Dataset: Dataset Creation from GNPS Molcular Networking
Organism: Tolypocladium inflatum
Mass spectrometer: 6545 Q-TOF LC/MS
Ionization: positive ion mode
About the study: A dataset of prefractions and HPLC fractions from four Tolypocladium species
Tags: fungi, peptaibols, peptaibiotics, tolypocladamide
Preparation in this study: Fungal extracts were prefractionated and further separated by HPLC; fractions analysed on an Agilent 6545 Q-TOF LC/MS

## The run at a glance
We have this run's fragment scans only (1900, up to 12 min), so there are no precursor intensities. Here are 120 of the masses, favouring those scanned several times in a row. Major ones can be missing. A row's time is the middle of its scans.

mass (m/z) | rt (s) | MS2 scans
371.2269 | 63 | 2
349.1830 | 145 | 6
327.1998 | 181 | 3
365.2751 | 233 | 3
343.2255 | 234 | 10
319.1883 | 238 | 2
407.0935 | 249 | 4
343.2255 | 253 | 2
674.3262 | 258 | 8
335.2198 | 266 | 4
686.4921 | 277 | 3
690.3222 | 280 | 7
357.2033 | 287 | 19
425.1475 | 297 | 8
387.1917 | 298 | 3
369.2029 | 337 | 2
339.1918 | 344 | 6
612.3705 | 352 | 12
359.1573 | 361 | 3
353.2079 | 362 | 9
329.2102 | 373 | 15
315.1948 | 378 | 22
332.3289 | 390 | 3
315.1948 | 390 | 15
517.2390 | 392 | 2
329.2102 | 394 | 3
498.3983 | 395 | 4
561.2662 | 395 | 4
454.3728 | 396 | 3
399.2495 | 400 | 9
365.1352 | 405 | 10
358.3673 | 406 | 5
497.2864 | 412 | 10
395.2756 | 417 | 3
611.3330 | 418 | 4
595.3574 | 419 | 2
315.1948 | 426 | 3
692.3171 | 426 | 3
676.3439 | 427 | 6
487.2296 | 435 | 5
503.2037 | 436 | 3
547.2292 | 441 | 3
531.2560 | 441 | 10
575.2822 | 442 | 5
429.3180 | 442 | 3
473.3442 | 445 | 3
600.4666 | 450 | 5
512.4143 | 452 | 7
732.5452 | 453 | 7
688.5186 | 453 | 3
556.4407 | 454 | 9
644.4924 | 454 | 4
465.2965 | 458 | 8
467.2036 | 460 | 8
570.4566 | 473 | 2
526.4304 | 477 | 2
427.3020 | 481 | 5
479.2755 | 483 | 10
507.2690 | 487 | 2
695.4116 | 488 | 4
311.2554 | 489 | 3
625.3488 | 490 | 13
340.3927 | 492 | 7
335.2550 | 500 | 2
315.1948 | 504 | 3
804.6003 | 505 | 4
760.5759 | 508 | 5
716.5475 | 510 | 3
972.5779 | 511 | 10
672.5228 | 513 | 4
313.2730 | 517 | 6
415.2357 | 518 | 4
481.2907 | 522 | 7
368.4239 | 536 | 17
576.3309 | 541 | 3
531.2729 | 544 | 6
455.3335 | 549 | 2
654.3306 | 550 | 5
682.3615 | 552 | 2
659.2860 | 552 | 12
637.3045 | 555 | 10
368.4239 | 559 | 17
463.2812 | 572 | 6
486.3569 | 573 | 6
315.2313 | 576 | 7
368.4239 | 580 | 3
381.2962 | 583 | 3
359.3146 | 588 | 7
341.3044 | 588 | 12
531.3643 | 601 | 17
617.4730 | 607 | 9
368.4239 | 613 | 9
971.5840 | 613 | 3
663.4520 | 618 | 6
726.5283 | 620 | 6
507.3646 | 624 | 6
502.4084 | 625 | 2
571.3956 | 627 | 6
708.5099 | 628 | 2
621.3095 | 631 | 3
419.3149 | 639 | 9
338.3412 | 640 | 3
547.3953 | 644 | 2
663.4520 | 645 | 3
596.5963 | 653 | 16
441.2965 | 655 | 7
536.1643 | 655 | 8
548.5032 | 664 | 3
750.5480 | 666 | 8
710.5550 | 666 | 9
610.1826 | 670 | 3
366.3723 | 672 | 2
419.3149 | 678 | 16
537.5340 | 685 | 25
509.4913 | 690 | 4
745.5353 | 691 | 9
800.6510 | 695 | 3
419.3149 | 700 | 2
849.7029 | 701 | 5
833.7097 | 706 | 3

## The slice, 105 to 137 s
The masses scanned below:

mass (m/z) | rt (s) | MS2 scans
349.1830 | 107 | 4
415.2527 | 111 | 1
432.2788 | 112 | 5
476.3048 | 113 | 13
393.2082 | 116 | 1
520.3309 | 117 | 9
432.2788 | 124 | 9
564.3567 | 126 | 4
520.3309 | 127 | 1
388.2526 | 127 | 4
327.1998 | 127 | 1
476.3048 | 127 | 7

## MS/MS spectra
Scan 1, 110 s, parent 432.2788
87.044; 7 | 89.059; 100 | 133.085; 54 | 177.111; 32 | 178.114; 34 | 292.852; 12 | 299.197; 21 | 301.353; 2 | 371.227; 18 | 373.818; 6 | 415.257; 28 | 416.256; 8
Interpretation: [M+NH4]+ of C18H38O10, probably Nonaethylene glycol, OCCOCCOCCOCCOCCOCCOCCOCCOCCO. Confidence 0.84.
Ranked candidates for C18H38O10 [M+NH4]+:
- Nonaethylene glycol, OCCOCCOCCOCCOCCOCCOCCOCCOCCO 84%
- something else 16%

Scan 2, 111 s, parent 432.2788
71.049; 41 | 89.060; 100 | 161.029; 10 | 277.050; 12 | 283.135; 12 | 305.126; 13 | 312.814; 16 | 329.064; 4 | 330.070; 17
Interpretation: Tentatively Nonaethylene glycol, OCCOCCOCCOCCOCCOCCOCCOCCOCCO (C18H38O10, [M+NH4]+). A better scan would help confirm this. Confidence 0.70.
Ranked candidates for C18H38O10 [M+NH4]+:
- Nonaethylene glycol, OCCOCCOCCOCCOCCOCCOCCOCCOCCO 70%
- something else 30%

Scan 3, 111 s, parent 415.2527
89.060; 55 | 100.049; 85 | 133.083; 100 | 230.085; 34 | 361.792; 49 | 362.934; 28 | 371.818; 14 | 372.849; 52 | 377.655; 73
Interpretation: Best ion formula, uncertain: C18H39O10+. Some main peaks are unassigned, so the spectrum may be mixed.

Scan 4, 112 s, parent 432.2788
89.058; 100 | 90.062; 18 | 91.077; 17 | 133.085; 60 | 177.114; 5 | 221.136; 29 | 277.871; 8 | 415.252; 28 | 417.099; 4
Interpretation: Ion formula C18H42NO10+; adduct and structure open. A better scan would help confirm this.

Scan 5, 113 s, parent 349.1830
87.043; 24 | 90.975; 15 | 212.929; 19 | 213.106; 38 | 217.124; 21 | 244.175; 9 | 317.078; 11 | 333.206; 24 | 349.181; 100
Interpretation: Best ion formula, uncertain: C18H23F2N4O+. Confidence 0.65.

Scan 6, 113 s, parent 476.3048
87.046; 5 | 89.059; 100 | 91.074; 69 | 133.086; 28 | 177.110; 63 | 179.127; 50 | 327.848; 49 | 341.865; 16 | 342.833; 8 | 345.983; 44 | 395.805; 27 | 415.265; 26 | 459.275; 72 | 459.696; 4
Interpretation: Fragment formulas: 179.127 C8H19O4+, 133.086 C6H13O3+, 89.059 C4H9O2+. [M+NH4]+ of C20H42O11, probably decaethylene glycol, OCCOCCOCCOCCOCCOCCOCCOCCOCCOCCO. Some main peaks are unassigned, so the spectrum may be mixed.

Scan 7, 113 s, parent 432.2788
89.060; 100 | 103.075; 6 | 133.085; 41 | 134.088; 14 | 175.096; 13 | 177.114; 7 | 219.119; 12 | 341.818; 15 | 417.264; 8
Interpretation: [M+NH4]+ of C18H38O10, probably Nonaethylene glycol, OCCOCCOCCOCCOCCOCCOCCOCCOCCO. Confidence 0.70. Class: Organooxygen compounds. A better scan would help confirm this.
Ranked candidates for C18H38O10 [M+NH4]+:
- Nonaethylene glycol, OCCOCCOCCOCCOCCOCCOCCOCCOCCO 70%
- something else 30%

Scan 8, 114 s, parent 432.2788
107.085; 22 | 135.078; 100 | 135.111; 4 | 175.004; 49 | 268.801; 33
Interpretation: Best ion formula, uncertain: C18H42NO10+. A better scan would help confirm this. Some main peaks are unassigned, so the spectrum may be mixed.

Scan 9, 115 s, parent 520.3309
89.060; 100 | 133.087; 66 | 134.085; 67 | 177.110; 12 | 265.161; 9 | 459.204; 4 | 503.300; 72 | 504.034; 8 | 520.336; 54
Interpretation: Best ion formula, uncertain: C22H50NO12+. A better scan would help confirm this.

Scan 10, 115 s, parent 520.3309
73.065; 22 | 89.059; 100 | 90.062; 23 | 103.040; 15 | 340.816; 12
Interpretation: Tentatively undecaethylene glycol, OCCOCCOCCOCCOCCOCCOCCOCCOCCOCCOCCO (C22H46O12, [M+NH4]+). Confidence 0.65.
Ranked candidates for C22H46O12 [M+NH4]+:
- undecaethylene glycol, OCCOCCOCCOCCOCCOCCOCCOCCOCCOCCOCCO 65%
- CCOC(O)COCCOCCOCCOCCOCCOCCOCCOCCOCCO 5%
- something else 30%

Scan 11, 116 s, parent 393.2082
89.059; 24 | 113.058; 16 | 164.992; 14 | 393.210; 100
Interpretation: [M+Na]+ of C16H34O9, probably Octaethylene glycol, OCCOCCOCCOCCOCCOCCOCCOCCO. Confidence 0.81. Class: Organooxygen compounds. Another ion of the same compound would help confirm this.

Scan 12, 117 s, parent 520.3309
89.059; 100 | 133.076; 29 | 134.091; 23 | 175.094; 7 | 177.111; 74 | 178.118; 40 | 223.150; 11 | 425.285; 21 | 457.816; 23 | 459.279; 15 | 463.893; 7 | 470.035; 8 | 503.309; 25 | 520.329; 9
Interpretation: Assigned product ions: 177.111 C8H17O4+, 89.059 C4H9O2+. [M+NH4]+ of C22H46O12, probably undecaethylene glycol, OCCOCCOCCOCCOCCOCCOCCOCCOCCOCCOCCO. Confidence 0.87.
Ranked candidates for C22H46O12 [M+NH4]+:
- undecaethylene glycol, OCCOCCOCCOCCOCCOCCOCCOCCOCCOCCOCCO 87%
- something else 13%

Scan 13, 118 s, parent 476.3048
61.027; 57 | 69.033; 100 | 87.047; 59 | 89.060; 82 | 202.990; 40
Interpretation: Peaks explained: 89.060 C4H9O2+, 69.033 C4H5O+, 61.027 C2H5O2+. Tentatively decaethylene glycol, OCCOCCOCCOCCOCCOCCOCCOCCOCCOCCO (C20H42O11, [M+NH4]+). Confidence 0.65.
Ranked candidates for C20H42O11 [M+NH4]+:
- decaethylene glycol, OCCOCCOCCOCCOCCOCCOCCOCCOCCOCCO 65%
- something else 35%

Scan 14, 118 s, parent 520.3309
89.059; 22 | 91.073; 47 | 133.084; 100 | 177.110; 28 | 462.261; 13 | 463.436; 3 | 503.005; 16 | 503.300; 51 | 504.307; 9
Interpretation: Ion formula C22H50NO12+; adduct and structure open. A better scan would help confirm this. Some main peaks are unassigned, so the spectrum may be mixed.

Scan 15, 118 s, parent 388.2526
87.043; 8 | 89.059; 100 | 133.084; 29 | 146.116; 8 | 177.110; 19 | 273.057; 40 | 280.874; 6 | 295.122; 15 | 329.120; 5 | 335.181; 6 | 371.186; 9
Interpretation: Best ion formula, uncertain: C16H38NO9+. A better scan would help confirm this. Some main peaks are unassigned, so the spectrum may be mixed.

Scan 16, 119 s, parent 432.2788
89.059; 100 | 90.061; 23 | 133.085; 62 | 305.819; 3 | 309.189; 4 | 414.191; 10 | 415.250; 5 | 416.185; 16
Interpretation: Tentatively Nonaethylene glycol, OCCOCCOCCOCCOCCOCCOCCOCCOCCO or a related isomer (C18H38O10, [M+NH4]+). A better scan would help confirm this. Confidence 0.66.
Ranked candidates for C18H38O10 [M+NH4]+:
- Nonaethylene glycol, OCCOCCOCCOCCOCCOCCOCCOCCOCCO 23%
- something else 77%

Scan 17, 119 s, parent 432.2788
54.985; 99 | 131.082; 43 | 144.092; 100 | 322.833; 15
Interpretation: Ion formula C18H42NO10+; adduct and structure open. A better scan would help confirm this. Some main peaks are unassigned, so the spectrum may be mixed.

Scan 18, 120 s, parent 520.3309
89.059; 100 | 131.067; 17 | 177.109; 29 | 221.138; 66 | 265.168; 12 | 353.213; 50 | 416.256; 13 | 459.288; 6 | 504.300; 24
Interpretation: Best ion formula, uncertain: C22H50NO12+. Confidence 0.75.

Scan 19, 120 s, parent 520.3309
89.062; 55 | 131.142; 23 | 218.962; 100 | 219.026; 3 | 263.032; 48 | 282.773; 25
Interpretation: Best ion formula, uncertain: C22H50NO12+. A better scan would help confirm this.

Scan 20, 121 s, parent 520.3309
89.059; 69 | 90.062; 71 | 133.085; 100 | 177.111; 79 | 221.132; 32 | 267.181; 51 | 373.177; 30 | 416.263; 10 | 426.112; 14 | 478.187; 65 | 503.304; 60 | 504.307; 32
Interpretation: Assigned ions: 177.111 C8H17O4+, 133.085 C6H13O3+, 89.059 C4H9O2+. [M+NH4]+ of C22H46O12, probably undecaethylene glycol, OCCOCCOCCOCCOCCOCCOCCOCCOCCOCCOCCO. Confidence 0.87.
Ranked candidates for C22H46O12 [M+NH4]+:
- undecaethylene glycol, OCCOCCOCCOCCOCCOCCOCCOCCOCCOCCOCCO 87%
- something else 13%

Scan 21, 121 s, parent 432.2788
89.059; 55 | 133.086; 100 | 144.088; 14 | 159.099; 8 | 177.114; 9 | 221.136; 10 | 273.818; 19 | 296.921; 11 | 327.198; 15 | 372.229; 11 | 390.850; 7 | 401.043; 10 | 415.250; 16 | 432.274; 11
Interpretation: [M+NH4]+ of C18H38O10, probably Nonaethylene glycol, OCCOCCOCCOCCOCCOCCOCCOCCOCCO. Confidence 0.71. Class: Organooxygen compounds. A better scan would help confirm this.
Ranked candidates for C18H38O10 [M+NH4]+:
- Nonaethylene glycol, OCCOCCOCCOCCOCCOCCOCCOCCOCCO 71%
- something else 29%

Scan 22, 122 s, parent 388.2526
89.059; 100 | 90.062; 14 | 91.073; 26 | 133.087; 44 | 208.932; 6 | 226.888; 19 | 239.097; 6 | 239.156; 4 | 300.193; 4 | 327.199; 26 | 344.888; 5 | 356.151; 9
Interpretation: [M+NH4]+ of C16H34O9, probably Octaethylene glycol, OCCOCCOCCOCCOCCOCCOCCOCCO. A better scan would help confirm this. Confidence 0.84.
Ranked candidates for C16H34O9 [M+NH4]+:
- Octaethylene glycol, OCCOCCOCCOCCOCCOCCOCCOCCO 84%
- something else 16%

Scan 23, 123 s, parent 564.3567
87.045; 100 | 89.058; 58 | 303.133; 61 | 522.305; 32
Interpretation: Best ion formula, uncertain: C24H54NO13+. A better scan would help confirm this.

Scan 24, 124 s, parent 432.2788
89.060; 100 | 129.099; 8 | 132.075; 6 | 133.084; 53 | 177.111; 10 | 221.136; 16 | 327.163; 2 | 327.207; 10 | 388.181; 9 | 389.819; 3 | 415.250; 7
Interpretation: [M+NH4]+ of C18H38O10, probably Nonaethylene glycol, OCCOCCOCCOCCOCCOCCOCCOCCOCCO. A better scan would help confirm this. Confidence 0.72.
Ranked candidates for C18H38O10 [M+NH4]+:
- Nonaethylene glycol, OCCOCCOCCOCCOCCOCCOCCOCCOCCO 72%
- something else 28%

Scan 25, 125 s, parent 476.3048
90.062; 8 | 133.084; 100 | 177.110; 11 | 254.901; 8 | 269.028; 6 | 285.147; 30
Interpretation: Best ion formula, uncertain: C20H46NO11+. Some main peaks are unassigned, so the spectrum may be mixed.

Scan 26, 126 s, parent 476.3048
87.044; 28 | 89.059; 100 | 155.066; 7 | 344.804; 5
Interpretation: Tentatively decaethylene glycol, OCCOCCOCCOCCOCCOCCOCCOCCOCCOCCO (C20H42O11, [M+NH4]+). Confidence 0.65. Class: Organooxygen compounds.
Ranked candidates for C20H42O11 [M+NH4]+:
- decaethylene glycol, OCCOCCOCCOCCOCCOCCOCCOCCOCCOCCO 65%
- something else 35%

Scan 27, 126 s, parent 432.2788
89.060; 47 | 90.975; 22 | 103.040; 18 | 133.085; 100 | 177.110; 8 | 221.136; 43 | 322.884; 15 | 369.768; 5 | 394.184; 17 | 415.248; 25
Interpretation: [M+NH4]+ of C18H38O10, probably Nonaethylene glycol, OCCOCCOCCOCCOCCOCCOCCOCCOCCO. A better scan would help confirm this. Confidence 0.72.
Ranked candidates for C18H38O10 [M+NH4]+:
- Nonaethylene glycol, OCCOCCOCCOCCOCCOCCOCCOCCOCCO 72%
- something else 28%

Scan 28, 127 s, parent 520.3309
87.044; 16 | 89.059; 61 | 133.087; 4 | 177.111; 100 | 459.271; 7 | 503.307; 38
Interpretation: [M+NH4]+ of C22H46O12, probably undecaethylene glycol, OCCOCCOCCOCCOCCOCCOCCOCCOCCOCCOCCO. Confidence 0.89.
Ranked candidates for C22H46O12 [M+NH4]+:
- undecaethylene glycol, OCCOCCOCCOCCOCCOCCOCCOCCOCCOCCOCCO 89%
- something else 11%

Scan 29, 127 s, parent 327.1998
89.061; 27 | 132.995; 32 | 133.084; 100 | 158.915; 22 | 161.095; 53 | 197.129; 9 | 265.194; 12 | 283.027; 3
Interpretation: Best ion formula, uncertain: C14H31O8+. Some main peaks are unassigned, so the spectrum may be mixed.

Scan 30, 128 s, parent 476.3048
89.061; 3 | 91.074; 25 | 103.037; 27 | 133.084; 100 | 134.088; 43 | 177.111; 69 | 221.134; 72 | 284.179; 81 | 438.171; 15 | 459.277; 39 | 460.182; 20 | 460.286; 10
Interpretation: Best ion formula, uncertain: C20H46NO11+. A better scan would help confirm this. Some main peaks are unassigned, so the spectrum may be mixed.

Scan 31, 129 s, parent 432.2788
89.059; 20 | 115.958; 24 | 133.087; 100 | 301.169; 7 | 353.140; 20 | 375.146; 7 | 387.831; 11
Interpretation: Best ion formula, uncertain: C18H42NO10+.

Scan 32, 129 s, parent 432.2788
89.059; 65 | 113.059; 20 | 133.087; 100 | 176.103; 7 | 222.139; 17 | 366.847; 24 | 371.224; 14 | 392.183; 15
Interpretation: [M+NH4]+ of C18H38O10, probably Nonaethylene glycol, OCCOCCOCCOCCOCCOCCOCCOCCOCCO. A better scan would help confirm this. Confidence 0.71.
Ranked candidates for C18H38O10 [M+NH4]+:
- Nonaethylene glycol, OCCOCCOCCOCCOCCOCCOCCOCCOCCO 71%
- something else 29%

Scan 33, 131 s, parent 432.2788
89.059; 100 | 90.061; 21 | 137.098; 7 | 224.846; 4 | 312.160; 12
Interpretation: Best ion formula, uncertain: C18H42NO10+. A better scan would help confirm this. Confidence 0.70.

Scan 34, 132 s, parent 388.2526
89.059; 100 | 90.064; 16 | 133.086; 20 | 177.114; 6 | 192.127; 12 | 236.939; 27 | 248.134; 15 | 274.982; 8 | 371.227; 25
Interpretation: Tentatively Octaethylene glycol, OCCOCCOCCOCCOCCOCCOCCOCCO or a related isomer (C16H34O9, [M+NH4]+). Confidence 0.67.
Ranked candidates for C16H34O9 [M+NH4]+:
- Octaethylene glycol, OCCOCCOCCOCCOCCOCCOCCOCCO 35%
- something else 65%

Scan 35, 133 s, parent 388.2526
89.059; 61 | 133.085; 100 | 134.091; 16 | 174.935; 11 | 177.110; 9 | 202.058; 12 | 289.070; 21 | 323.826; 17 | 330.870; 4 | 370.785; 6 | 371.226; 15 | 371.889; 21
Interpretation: [M+NH4]+ of C16H34O9, probably Octaethylene glycol, OCCOCCOCCOCCOCCOCCOCCOCCO. Confidence 0.85. Class: Organooxygen compounds. A better scan would help confirm this.
Ranked candidates for C16H34O9 [M+NH4]+:
- Octaethylene glycol, OCCOCCOCCOCCOCCOCCOCCOCCO 85%
- something else 15%

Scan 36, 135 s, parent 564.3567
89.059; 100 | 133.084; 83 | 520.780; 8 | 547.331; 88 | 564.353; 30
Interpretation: Tentatively dodecaethylene glycol, OCCOCCOCCOCCOCCOCCOCCOCCOCCOCCOCCOCCO (C24H50O13, [M+NH4]+). Confidence 0.65.
Ranked candidates for C24H50O13 [M+NH4]+:
- dodecaethylene glycol, OCCOCCOCCOCCOCCOCCOCCOCCOCCOCCOCCOCCO 65%
- OCCOCCOCCOCCOCCOCCCCOCCOCCOCCOCCOCCOO 3%
- something else 32%

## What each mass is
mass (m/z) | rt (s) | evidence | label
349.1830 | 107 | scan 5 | tentatively C18H23F2N4O+
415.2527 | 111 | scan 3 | tentatively C18H39O10+ (the spectrum may be mixed)
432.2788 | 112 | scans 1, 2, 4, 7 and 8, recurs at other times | likely Nonaethylene glycol, C18H38O10 [M+NH4]+, usually a lab contaminant (perhaps background, or a peak's tail)
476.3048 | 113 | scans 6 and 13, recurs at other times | likely decaethylene glycol, C20H42O11 [M+NH4]+ (the spectrum may be mixed), usually a lab contaminant (perhaps background, or a peak's tail)
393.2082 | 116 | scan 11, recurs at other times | likely Octaethylene glycol, C16H34O9 [M+Na]+, usually a lab contaminant (perhaps background, or a peak's tail)
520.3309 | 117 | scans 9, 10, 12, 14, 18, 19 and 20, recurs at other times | likely undecaethylene glycol, C22H46O12 [M+NH4]+, usually a lab contaminant (perhaps background, or a peak's tail)
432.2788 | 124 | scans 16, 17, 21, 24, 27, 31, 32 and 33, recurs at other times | likely Nonaethylene glycol, C18H38O10 [M+NH4]+, usually a lab contaminant (perhaps background, or a peak's tail)
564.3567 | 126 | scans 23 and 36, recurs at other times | tentatively dodecaethylene glycol, C24H50O13 [M+NH4]+, usually a lab contaminant (perhaps background, or a peak's tail)
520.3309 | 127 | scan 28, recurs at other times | likely undecaethylene glycol, C22H46O12 [M+NH4]+, usually a lab contaminant (perhaps background, or a peak's tail)
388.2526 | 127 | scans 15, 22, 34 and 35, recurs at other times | likely Octaethylene glycol, C16H34O9 [M+NH4]+, usually a lab contaminant (perhaps background, or a peak's tail)
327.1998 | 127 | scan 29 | tentatively C14H31O8+ (the spectrum may be mixed)
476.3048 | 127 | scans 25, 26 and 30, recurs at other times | tentatively decaethylene glycol, C20H42O11 [M+NH4]+, usually a lab contaminant (perhaps background, or a peak's tail)